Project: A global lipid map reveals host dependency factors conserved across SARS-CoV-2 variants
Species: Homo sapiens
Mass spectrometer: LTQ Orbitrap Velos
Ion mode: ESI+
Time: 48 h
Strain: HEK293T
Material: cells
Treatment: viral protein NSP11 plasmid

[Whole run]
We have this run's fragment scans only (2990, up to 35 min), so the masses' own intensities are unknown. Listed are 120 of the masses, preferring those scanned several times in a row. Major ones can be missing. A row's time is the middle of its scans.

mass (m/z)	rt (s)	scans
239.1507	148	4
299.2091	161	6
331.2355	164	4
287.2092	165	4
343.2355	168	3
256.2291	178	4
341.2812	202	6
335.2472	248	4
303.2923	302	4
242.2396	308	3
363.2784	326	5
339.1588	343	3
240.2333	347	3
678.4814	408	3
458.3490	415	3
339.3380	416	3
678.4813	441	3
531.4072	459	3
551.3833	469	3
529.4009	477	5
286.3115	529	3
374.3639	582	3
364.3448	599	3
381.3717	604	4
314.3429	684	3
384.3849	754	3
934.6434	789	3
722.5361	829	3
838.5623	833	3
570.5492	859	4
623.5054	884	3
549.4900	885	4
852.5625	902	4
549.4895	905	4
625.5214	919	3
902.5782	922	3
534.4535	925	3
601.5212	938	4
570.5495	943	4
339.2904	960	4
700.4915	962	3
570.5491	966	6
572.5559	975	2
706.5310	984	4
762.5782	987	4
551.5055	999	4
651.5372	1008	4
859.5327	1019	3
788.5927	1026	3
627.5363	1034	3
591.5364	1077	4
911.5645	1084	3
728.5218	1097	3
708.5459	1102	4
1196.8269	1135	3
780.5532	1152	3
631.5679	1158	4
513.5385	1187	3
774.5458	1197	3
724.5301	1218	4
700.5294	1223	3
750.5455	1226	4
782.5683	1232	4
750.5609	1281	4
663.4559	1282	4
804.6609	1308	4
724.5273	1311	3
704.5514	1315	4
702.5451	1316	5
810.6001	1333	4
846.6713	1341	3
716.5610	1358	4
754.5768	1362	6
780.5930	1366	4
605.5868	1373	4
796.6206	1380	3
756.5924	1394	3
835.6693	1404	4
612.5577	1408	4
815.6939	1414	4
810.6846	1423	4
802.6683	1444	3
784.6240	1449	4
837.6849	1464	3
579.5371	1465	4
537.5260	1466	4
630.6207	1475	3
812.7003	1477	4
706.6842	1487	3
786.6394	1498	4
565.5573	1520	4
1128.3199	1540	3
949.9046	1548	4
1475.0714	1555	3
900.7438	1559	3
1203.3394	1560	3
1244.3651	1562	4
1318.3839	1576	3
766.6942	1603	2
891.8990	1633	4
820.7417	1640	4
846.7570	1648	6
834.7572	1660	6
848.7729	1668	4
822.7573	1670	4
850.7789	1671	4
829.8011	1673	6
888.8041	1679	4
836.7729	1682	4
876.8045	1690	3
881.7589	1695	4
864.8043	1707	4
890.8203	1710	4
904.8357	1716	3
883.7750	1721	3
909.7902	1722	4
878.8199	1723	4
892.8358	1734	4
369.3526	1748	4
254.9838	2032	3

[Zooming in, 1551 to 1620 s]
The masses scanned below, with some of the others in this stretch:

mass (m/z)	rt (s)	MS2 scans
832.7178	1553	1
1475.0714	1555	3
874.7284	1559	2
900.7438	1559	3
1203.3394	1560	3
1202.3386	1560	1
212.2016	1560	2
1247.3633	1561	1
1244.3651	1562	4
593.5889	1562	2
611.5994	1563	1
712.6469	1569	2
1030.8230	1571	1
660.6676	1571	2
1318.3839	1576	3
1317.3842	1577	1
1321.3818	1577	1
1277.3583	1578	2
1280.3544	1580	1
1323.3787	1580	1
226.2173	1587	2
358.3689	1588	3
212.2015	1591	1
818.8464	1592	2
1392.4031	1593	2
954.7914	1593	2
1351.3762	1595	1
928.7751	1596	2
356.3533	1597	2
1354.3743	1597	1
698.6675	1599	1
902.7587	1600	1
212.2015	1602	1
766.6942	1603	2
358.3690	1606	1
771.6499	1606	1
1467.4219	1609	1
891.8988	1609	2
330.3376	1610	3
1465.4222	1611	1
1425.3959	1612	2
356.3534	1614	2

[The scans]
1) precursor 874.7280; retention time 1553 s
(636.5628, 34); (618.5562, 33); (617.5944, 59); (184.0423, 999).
Composition C50H101NO8P+; not identified further. This scan alone may not settle the call.

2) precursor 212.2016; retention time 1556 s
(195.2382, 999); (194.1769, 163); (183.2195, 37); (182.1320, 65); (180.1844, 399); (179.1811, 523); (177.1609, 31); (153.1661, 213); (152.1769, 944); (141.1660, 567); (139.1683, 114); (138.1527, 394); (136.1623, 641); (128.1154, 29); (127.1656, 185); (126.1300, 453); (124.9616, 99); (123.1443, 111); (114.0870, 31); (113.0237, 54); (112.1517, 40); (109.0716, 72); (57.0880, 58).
Best ion formula, uncertain: C13H26NO+. Much of the strong signal is not assigned to this ion.

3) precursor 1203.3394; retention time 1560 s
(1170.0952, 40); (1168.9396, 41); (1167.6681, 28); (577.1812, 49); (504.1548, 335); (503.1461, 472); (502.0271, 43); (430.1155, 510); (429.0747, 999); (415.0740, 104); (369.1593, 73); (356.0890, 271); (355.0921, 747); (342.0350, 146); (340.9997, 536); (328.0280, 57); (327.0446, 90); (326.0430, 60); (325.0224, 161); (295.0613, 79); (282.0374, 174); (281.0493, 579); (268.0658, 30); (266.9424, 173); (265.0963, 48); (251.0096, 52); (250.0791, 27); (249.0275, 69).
Reads as siloxane background ion. This scan alone may not settle the call. Confidence 0.93.

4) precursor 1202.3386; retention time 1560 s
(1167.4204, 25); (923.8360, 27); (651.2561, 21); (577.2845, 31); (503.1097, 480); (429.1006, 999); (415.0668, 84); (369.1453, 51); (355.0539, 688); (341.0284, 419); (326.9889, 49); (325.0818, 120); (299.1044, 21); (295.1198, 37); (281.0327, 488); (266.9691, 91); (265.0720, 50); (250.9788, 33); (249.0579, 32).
Reads as siloxane background ion. This scan alone may not settle the call. Confidence 0.93.

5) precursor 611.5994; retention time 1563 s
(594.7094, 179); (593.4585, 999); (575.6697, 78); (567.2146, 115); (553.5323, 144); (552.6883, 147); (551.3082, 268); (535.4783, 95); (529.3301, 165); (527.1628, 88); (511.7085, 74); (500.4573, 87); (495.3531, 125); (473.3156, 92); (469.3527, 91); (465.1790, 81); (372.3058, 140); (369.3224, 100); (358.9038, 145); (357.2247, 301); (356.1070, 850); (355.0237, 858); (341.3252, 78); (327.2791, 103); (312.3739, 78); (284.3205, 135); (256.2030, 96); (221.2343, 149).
Composition C39H79O4+; not identified further. This scan alone may not settle the call. Much of the strong signal is not assigned to this ion.

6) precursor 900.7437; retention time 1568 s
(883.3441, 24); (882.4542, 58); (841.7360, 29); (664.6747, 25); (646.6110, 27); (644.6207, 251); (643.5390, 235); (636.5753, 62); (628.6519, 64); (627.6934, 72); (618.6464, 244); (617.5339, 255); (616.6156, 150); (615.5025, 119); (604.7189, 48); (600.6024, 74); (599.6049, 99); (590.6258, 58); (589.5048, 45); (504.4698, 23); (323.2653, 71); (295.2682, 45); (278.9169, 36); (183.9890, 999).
Composition C52H103NO8P+; not identified further. This scan alone may not settle the call.

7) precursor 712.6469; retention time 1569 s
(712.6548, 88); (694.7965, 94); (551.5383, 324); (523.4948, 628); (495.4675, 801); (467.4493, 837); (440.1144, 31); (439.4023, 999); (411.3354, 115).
Composition C43H86NO6+; not identified further. Confidence 0.93. Likely class: Glycerolipids.

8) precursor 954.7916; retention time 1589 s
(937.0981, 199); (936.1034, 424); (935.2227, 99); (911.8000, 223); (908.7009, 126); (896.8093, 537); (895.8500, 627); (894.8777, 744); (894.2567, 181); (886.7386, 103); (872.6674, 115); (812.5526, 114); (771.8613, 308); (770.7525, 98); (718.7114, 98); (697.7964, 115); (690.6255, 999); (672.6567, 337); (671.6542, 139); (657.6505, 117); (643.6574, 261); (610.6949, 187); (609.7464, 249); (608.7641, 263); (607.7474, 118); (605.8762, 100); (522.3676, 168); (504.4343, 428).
Best ion formula, uncertain: C56H109NO8P+. This ion alone may not settle the call.

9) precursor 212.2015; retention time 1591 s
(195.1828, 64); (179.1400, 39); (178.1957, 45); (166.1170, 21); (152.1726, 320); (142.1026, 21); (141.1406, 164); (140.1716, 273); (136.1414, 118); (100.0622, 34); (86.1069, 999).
Best ion formula, uncertain: C13H26NO+. This scan alone may not settle the call. Much of the strong signal is not assigned to this ion.

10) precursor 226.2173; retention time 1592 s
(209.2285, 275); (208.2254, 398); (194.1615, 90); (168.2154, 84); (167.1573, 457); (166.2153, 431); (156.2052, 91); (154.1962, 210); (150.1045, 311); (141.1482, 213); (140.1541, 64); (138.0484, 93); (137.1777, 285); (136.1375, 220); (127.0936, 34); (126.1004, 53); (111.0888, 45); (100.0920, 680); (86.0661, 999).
Best ion formula, uncertain: C14H28NO+. This scan alone may not settle the call. Much of the strong signal is not assigned to this ion.

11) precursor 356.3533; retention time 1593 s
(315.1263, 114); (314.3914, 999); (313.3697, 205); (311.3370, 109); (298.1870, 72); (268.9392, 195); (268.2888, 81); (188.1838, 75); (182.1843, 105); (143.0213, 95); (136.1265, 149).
Best ion formula, uncertain: C22H46NO2+. Much of the strong signal is not assigned to this ion.

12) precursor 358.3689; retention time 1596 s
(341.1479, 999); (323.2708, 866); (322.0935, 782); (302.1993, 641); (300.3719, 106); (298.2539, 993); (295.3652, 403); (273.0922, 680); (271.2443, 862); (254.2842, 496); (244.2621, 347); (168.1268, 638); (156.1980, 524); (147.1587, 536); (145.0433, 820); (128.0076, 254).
Best ion formula, uncertain: C22H48NO2+.

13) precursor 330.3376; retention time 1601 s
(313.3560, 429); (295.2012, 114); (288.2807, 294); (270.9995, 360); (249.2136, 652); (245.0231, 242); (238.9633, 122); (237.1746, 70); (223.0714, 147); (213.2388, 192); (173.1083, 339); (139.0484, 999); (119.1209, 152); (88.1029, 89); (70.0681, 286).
Best ion formula, uncertain: C20H44NO2+. Much of the strong signal is not assigned to this ion.

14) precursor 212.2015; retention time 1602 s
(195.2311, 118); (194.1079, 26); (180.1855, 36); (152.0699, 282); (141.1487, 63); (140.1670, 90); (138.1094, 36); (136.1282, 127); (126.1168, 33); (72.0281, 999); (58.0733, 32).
Best ion formula, uncertain: C13H26NO+. This scan alone may not settle the call. Much of the strong signal is not assigned to this ion.

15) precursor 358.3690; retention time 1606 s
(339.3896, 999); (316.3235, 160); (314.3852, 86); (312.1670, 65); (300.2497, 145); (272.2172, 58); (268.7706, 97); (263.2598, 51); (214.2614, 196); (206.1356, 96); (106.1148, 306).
Best ion formula, uncertain: C22H48NO2+.

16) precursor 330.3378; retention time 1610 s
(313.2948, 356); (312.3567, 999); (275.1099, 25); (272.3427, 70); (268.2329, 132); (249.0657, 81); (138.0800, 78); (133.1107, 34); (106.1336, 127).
Best ion formula, uncertain: C20H44NO2+. Much of the strong signal is not assigned to this ion.

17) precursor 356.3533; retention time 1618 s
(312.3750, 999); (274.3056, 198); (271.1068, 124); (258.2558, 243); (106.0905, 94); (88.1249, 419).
Composition C22H46NO2+; not identified further. Much of the strong signal is not assigned to this ion.

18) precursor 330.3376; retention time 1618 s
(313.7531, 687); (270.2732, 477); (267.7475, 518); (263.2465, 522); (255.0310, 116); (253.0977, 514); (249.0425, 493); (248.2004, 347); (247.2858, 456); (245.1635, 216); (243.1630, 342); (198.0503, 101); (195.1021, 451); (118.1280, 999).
Best ion formula, uncertain: C20H44NO2+. Much of the strong signal is not assigned to this ion.

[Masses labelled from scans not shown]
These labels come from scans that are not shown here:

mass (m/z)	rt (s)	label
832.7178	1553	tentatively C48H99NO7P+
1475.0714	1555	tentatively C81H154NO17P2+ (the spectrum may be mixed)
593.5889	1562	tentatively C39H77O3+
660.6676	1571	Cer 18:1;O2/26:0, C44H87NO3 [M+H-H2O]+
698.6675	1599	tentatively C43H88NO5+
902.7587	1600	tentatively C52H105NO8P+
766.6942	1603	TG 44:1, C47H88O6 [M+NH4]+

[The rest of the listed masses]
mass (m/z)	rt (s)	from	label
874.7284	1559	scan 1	probably C50H101NO8P+
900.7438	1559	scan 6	probably C52H103NO8P+
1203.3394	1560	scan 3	probably a siloxane background ion
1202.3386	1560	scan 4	probably a siloxane background ion
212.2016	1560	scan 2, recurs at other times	tentatively C13H26NO+ (the spectrum may be mixed) (perhaps background, or a peak's tail)
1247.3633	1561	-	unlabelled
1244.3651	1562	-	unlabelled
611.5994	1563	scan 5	probably C39H79O4+ (the spectrum may be mixed)
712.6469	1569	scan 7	C43H86NO6+
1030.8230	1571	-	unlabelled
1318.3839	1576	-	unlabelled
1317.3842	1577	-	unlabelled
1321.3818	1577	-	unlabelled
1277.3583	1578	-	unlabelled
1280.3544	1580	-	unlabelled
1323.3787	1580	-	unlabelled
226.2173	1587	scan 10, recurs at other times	tentatively C14H28NO+ (the spectrum may be mixed) (perhaps background, or a peak's tail)
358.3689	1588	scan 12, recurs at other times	tentatively C22H48NO2+ (perhaps background, or a peak's tail)
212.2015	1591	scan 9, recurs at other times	tentatively C13H26NO+ (the spectrum may be mixed) (perhaps background, or a peak's tail)
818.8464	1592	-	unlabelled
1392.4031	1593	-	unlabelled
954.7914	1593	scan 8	tentatively C56H109NO8P+
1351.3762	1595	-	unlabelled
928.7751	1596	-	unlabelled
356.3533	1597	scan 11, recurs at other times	tentatively C22H46NO2+ (the spectrum may be mixed) (perhaps background, or a peak's tail)
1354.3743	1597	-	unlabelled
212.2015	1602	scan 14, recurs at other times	tentatively C13H26NO+ (the spectrum may be mixed) (perhaps background, or a peak's tail)
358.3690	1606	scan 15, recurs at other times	tentatively C22H48NO2+ (perhaps background, or a peak's tail)
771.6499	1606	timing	probably [M+Na]+ of the molecule that gives 766.6942 (TG 44:1)
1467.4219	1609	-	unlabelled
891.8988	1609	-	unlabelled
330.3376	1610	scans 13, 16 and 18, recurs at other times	tentatively C20H44NO2+ (the spectrum may be mixed) (perhaps background, or a peak's tail)
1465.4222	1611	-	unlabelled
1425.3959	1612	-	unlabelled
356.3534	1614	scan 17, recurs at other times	probably C22H46NO2+ (the spectrum may be mixed) (perhaps background, or a peak's tail)

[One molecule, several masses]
- At 1603 s, 2 masses probably come from one molecule, TG 44:1 (C47H88O6): 766.6942 [M+NH4]+ and 771.6499 [M+Na]+.